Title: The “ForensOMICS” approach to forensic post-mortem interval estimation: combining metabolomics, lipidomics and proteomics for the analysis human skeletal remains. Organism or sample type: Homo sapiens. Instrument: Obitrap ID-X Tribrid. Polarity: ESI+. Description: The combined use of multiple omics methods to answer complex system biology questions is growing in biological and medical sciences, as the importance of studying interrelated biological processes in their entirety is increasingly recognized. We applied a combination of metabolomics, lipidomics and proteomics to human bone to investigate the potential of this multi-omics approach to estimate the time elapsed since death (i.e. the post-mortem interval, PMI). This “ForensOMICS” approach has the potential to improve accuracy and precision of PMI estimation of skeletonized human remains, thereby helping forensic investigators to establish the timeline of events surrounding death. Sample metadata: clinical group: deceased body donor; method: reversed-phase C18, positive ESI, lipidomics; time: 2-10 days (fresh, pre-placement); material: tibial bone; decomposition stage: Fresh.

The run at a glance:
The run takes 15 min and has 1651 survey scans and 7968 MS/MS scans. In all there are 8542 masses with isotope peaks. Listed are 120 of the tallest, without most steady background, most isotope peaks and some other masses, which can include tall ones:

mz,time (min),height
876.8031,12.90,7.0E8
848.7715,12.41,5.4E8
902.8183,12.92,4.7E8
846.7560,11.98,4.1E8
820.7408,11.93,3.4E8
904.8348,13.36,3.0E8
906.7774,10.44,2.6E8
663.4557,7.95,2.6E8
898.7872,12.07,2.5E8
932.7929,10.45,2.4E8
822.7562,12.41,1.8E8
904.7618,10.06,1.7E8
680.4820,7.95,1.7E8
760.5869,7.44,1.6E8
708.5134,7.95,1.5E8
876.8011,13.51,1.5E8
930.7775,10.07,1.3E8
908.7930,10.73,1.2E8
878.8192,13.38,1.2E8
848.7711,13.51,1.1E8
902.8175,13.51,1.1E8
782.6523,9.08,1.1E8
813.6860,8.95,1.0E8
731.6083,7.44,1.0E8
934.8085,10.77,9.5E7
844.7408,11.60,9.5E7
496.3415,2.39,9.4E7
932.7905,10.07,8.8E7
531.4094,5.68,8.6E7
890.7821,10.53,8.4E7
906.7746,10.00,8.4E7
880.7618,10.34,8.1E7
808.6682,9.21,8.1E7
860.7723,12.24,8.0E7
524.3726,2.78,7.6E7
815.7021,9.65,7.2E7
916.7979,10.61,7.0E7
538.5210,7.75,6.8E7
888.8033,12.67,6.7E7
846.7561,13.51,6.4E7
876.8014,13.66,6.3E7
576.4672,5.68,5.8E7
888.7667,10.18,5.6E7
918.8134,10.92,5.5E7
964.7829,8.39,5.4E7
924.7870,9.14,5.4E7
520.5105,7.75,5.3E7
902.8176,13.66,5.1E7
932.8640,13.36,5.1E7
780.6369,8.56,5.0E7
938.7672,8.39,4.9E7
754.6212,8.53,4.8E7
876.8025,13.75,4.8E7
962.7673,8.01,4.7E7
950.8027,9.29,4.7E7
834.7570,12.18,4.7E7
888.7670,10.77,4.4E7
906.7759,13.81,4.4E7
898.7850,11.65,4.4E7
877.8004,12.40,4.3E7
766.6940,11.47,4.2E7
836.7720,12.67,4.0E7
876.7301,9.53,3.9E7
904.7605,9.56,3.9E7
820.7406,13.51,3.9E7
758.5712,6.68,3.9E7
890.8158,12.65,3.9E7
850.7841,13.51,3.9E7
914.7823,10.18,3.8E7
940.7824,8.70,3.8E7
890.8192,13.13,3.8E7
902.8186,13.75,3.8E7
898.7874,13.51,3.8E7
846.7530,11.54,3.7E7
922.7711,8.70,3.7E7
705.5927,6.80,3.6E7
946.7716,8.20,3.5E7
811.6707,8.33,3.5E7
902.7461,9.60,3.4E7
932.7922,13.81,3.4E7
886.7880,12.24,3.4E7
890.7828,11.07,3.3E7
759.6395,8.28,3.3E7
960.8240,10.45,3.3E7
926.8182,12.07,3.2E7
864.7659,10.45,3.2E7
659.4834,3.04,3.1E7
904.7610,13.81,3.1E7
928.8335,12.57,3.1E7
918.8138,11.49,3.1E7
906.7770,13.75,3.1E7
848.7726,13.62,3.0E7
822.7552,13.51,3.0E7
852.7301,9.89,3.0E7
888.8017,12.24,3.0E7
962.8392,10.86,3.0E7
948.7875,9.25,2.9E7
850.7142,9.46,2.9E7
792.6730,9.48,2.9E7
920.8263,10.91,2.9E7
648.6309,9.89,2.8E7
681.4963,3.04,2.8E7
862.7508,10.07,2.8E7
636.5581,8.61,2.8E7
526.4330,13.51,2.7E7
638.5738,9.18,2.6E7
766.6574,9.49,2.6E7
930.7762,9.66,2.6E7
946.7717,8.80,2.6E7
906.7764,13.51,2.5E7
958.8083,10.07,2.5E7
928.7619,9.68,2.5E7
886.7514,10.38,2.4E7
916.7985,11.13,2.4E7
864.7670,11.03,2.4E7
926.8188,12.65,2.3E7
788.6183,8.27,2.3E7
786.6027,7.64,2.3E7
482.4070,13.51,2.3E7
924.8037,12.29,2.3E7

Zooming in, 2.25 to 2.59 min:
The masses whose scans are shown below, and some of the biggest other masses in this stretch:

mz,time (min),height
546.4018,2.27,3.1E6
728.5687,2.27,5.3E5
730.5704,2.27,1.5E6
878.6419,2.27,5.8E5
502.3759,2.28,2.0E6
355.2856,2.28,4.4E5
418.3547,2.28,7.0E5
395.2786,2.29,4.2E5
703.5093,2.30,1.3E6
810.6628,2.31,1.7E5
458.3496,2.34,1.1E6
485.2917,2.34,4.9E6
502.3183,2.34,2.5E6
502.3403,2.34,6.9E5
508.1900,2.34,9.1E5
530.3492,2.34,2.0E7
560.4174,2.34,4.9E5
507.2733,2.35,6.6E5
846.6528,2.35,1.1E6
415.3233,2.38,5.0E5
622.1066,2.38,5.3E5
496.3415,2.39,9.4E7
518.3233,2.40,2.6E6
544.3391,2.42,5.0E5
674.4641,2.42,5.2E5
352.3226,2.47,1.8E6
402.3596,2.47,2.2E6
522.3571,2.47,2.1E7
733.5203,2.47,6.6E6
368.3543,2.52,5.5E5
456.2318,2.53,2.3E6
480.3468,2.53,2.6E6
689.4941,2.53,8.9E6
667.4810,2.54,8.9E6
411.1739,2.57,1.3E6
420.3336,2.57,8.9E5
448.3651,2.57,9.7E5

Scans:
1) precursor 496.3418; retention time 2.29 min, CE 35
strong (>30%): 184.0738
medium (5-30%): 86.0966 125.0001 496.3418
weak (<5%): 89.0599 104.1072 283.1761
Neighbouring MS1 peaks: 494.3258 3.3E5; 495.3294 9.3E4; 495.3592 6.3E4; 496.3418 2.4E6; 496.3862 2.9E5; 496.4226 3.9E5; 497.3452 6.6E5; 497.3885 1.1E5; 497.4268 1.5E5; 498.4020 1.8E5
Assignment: Level 3: LPC 16:0 | C24H50NO7P | [M+H]+. The spectrum gives chain length, not branching or attachment site.
Peak formulas, by exact mass: 496.3418: C24H51NO7P+ precursor; 184.0738: C5H15NO4P+; 125.0001: C2H6O4P+; 86.0966: C5H12N+

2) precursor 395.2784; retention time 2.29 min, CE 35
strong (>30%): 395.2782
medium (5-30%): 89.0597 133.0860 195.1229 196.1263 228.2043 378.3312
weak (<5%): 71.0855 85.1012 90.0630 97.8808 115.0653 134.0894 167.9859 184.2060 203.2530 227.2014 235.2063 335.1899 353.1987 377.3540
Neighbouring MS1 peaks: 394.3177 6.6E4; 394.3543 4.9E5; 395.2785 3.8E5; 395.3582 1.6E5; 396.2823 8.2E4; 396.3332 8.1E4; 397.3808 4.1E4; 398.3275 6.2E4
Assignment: Ion formula probably C21H40NaO5+. A better scan would help confirm this.

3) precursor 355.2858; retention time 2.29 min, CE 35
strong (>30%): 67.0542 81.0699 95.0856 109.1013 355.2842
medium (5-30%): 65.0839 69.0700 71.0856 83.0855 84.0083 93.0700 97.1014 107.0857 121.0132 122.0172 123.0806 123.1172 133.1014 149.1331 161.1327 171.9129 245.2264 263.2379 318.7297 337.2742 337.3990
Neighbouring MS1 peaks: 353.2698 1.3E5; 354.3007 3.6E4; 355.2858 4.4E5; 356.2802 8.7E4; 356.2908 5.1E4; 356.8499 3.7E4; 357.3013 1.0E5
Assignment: Ion formula C21H39O4+; adduct and structure open. Possibly formed in the source. (p = 1.00).
Peak formulas, by exact mass: 355.2842: C21H39O4+ precursor; 337.2742: C21H37O3+ (H2O lost); 263.2379: C18H31O+ (C3H8O3 lost); 245.2264: C18H29+; 161.1327: C12H17+; 149.1331: C11H17+; 133.1014: C10H13+; 123.1172: C9H15+; 123.0806: C8H11O+; 109.1013: C8H13+; 107.0857: C8H11+; 97.1014: C7H13+; 95.0856: C7H11+; 93.0700: C7H9+; 83.0855: C6H11+; 81.0699: C6H9+; 71.0856: C5H11+; 69.0700: C5H9+; 67.0542: C5H7+

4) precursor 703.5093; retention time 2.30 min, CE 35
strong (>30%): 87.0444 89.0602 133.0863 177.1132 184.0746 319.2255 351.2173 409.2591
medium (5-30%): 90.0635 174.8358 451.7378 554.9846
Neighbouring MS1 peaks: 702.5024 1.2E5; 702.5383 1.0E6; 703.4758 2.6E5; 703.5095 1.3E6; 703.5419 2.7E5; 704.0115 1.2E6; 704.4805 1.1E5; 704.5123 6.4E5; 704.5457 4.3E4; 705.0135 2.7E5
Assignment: Small ions: 133.0863 C6H13O3+, 89.0602 C4H9O2+, 87.0444 C4H7O2+. No confident formula. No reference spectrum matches. The spectrum may be mixed.

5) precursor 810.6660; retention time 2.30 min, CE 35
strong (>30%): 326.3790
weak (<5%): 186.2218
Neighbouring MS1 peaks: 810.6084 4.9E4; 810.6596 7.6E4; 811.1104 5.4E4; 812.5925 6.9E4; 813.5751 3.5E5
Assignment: Ion formula probably C51H88NO6+. A better scan would help confirm this. (p = 0.70) The spectrum may be mixed.
Peak formulas, by exact mass: 326.3790: C22H48N+

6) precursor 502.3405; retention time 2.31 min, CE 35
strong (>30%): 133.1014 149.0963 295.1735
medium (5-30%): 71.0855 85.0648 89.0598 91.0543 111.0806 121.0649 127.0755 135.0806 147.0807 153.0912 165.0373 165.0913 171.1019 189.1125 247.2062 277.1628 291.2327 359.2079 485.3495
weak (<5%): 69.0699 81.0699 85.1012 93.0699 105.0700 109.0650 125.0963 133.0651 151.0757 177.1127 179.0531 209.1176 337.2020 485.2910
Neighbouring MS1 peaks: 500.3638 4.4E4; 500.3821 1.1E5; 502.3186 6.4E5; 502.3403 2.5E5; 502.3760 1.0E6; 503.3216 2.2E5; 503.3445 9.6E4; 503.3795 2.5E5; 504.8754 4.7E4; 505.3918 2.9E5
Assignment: Small ions: 171.1019 C9H15O3+, 149.0963 C10H13O+, 135.0806 C9H11O+, 133.1014 C10H13+, 127.0755 C7H11O2+, 121.0649 C8H9O+, 111.0806 C7H11O+, 91.0543 C7H7+, 89.0598 C4H9O2+, 85.0648 C5H9O+, 71.0855 C5H11+. No confident formula. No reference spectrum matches. The spectrum may be mixed.

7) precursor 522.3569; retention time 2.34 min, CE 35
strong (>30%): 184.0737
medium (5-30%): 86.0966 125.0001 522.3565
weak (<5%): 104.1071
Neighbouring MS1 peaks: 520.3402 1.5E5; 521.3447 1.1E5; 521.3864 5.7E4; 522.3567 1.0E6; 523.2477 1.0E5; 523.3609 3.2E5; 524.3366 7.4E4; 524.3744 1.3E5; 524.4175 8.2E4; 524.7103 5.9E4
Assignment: Level 3: LPC 18:1 | C26H52NO7P | [M+H]+.
Peak formulas, by exact mass: 522.3565: C26H53NO7P+ precursor; 184.0737: C5H15NO4P+; 125.0001: C2H6O4P+; 86.0966: C5H12N+

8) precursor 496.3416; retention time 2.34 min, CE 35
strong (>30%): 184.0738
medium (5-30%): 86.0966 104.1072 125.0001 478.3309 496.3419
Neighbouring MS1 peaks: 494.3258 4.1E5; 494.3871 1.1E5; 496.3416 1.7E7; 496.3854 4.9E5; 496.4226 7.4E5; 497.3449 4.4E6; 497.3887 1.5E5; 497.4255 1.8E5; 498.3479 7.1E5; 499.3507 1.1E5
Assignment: Lipid: LPC 16:0 (C24H50NO7P, [M+H]+).
Peak formulas, by exact mass: 496.3419: C24H51NO7P+ precursor; 478.3309: C24H49NO6P+ (H2O lost); 184.0738: C5H15NO4P+; 125.0001: C2H6O4P+; 104.1072: C5H14NO+; 86.0966: C5H12N+

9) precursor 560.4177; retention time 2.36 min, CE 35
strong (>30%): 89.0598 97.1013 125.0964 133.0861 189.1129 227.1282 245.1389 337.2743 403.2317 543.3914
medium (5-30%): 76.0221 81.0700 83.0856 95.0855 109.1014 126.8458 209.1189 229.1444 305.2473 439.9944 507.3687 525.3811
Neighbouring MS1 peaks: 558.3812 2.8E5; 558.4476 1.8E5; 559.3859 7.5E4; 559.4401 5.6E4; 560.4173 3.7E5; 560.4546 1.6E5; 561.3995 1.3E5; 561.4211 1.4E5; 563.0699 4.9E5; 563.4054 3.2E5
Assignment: Ion formula probably C30H58NO8+. This spectrum alone may not be enough to confirm it. (p = 0.61).
Peak formulas, by exact mass: 543.3914: C30H55O8+ (NH3 lost); 525.3811: C30H53O7+ (H2O + NH3 lost); 507.3687: C30H51O6+ (2 H2O + NH3 lost); 403.2317: C20H35O8+; 337.2743: C21H37O3+; 305.2473: C20H33O2+; 245.1389: C12H21O5+; 229.1444: C12H21O4+; 227.1282: C12H19O4+; 189.1129: C9H17O4+; 125.0964: C8H13O+; 109.1014: C8H13+; 97.1013: C7H13+; 95.0855: C7H11+; 83.0856: C6H11+; 81.0700: C6H9+

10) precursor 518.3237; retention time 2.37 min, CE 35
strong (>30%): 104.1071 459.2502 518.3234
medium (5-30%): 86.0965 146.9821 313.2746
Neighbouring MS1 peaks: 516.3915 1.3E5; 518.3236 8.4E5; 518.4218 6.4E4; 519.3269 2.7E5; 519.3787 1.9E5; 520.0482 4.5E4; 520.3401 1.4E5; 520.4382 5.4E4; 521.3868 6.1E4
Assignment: Appears at about the same time as scan 1, and the two masses fit one molecule, C24H50NO7P, as [M+H]+ there and [M+Na]+ here. [M+Na]+ of LPC 16:0, C24H50NO7P; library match, given at the level the spectrum supports.
Peak formulas, by exact mass: 518.3234: C24H50NNaO7P+ precursor; 459.2502: C21H41NaO7P+ (C3H9N lost); 313.2746: C19H37O3+; 146.9821: C2H5NaO4P+; 104.1071: C5H14NO+; 86.0965: C5H12N+

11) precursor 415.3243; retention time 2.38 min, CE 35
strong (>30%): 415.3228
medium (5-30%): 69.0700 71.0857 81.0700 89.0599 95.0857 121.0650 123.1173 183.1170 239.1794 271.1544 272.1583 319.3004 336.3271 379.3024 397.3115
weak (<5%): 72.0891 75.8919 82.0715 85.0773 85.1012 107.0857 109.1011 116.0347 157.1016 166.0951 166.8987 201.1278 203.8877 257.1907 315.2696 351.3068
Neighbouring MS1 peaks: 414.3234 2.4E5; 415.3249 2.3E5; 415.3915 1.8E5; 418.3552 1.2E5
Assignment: Losses from the precursor: 2 H2O to 379.3024, CH2O2 + H2O to 351.3068. Small ions: 157.1016 C12H13+, 123.1173 C9H15+, 121.0650 C8H9O+, 116.0347 C4H6NO3+, 109.1011 C8H13+, 107.0857 C8H11+, 95.0857 C7H11+, 89.0599 C4H9O2+, 85.1012 C6H13+, 81.0700 C6H9+, 71.0857 C5H11+, 69.0700 C5H9+. No confident formula. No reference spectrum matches.

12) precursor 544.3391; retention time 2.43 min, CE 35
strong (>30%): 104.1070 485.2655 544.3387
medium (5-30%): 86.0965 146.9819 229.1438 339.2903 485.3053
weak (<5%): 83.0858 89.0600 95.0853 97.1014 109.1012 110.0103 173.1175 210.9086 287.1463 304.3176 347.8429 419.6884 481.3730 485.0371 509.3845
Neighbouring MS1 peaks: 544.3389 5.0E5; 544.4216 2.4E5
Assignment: Likely formula C26H52NO7P ([M+Na]+, ion C26H52NNaO7P+). (p = 0.95).
Peak formulas, by exact mass: 544.3387: C26H52NNaO7P+ precursor; 485.2655: C23H43NaO7P+ (C3H9N lost); 339.2903: C21H39O3+; 229.1438: C12H21O4+; 146.9819: C2H5NaO4P+; 104.1070: C5H14NO+; 86.0965: C5H12N+

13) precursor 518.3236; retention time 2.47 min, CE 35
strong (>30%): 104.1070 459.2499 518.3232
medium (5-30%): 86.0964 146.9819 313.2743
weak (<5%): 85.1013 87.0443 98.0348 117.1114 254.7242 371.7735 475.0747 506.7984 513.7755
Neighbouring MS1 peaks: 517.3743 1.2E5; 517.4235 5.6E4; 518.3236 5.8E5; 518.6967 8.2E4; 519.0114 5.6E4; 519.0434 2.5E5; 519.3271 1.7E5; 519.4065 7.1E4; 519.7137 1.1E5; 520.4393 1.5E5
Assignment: Elutes with scan 1, and the two masses fit one molecule, C24H50NO7P, as [M+H]+ there and [M+Na]+ here. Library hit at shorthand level: LPC 16:0 | C24H50NO7P | [M+Na]+. Branching and the place of the chain on the backbone are not determined. Belongs to lysophosphatidylcholine.
Peak formulas, by exact mass: 518.3232: C24H50NNaO7P+ precursor; 459.2499: C21H41NaO7P+ (C3H9N lost); 313.2743: C19H37O3+; 146.9819: C2H5NaO4P+; 104.1070: C5H14NO+; 86.0964: C5H12N+; 85.1013: C6H13+

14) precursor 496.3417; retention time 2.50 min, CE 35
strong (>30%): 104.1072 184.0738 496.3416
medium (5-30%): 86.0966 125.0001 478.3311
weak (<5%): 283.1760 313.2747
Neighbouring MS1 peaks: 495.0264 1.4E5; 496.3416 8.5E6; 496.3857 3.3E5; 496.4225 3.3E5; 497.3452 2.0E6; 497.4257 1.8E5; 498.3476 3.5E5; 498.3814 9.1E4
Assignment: Lipid: LPC 16:0 (C24H50NO7P, [M+H]+). Branching and the place of the chain on the backbone are not determined.
Peak formulas, by exact mass: 496.3416: C24H51NO7P+ precursor; 478.3311: C24H49NO6P+ (H2O lost); 184.0738: C5H15NO4P+; 125.0001: C2H6O4P+; 104.1072: C5H14NO+; 86.0966: C5H12N+

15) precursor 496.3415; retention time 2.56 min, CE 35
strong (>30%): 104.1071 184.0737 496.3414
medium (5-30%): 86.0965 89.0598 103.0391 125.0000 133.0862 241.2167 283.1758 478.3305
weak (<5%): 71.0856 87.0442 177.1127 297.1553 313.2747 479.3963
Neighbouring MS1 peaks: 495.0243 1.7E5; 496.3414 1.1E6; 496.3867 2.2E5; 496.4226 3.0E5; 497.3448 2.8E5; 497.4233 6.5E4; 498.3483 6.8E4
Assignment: Fragments are those of a lysophosphatidylcholine. Mass fits LPC 16:0, C24H50NO7P, as [M+H]+.
Peak formulas, by exact mass: 496.3414: C24H51NO7P+ precursor; 478.3305: C24H49NO6P+ (H2O lost); 241.2167: C15H29O2+; 184.0737: C5H15NO4P+; 125.0000: C2H6O4P+; 104.1071: C5H14NO+; 103.0391: C4H7O3+; 86.0965: C5H12N+

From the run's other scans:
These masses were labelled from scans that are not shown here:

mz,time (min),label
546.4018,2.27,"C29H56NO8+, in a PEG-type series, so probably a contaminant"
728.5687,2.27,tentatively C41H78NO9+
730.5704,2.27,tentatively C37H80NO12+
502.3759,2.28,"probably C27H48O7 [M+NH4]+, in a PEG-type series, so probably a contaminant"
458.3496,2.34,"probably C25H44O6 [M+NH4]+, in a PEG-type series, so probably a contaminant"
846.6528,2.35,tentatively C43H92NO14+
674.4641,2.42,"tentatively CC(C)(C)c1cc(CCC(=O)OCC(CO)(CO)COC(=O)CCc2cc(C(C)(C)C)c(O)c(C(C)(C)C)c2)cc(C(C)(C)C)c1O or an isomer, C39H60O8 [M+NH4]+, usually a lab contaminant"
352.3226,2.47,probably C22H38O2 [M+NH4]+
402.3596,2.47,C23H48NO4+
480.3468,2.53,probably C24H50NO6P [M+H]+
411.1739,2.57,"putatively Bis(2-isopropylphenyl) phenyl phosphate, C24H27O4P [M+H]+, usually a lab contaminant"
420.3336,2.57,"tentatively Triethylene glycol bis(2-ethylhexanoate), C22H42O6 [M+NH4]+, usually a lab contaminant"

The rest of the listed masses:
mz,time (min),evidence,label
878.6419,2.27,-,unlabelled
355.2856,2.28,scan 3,C21H39O4+
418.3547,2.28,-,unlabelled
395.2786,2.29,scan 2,tentatively C21H40NaO5+
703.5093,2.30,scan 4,unlabelled
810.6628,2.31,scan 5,tentatively C51H88NO6+ (the spectrum may be mixed)
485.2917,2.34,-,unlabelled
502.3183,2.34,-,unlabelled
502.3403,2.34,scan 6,unlabelled
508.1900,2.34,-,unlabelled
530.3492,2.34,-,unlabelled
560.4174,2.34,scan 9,tentatively C30H58NO8+
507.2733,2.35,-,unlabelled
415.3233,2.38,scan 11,unlabelled
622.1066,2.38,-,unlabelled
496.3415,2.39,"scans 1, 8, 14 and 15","LPC 16:0, C24H50NO7P [M+H]+"
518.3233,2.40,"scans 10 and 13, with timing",probably [M+Na]+ of the molecule that gives 496.3415 (LPC 16:0)
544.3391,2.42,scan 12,probably C26H52NO7P [M+Na]+
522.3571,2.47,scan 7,"LPC 18:1, C26H52NO7P [M+H]+"
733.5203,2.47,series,"likely a PEG-type polymer or detergent, in a series with steps of C2H4O"
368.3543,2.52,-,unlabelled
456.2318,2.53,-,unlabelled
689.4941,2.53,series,"likely a PEG-type polymer or detergent, in a series with steps of C2H4O"
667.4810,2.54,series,"likely a PEG-type polymer or detergent, in a series with steps of C2H4O"
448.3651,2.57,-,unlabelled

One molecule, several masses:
- At 2.39 min, 2 masses probably come from one molecule, LPC 16:0 (C24H50NO7P): 496.3415 [M+H]+ and 518.3233 [M+Na]+.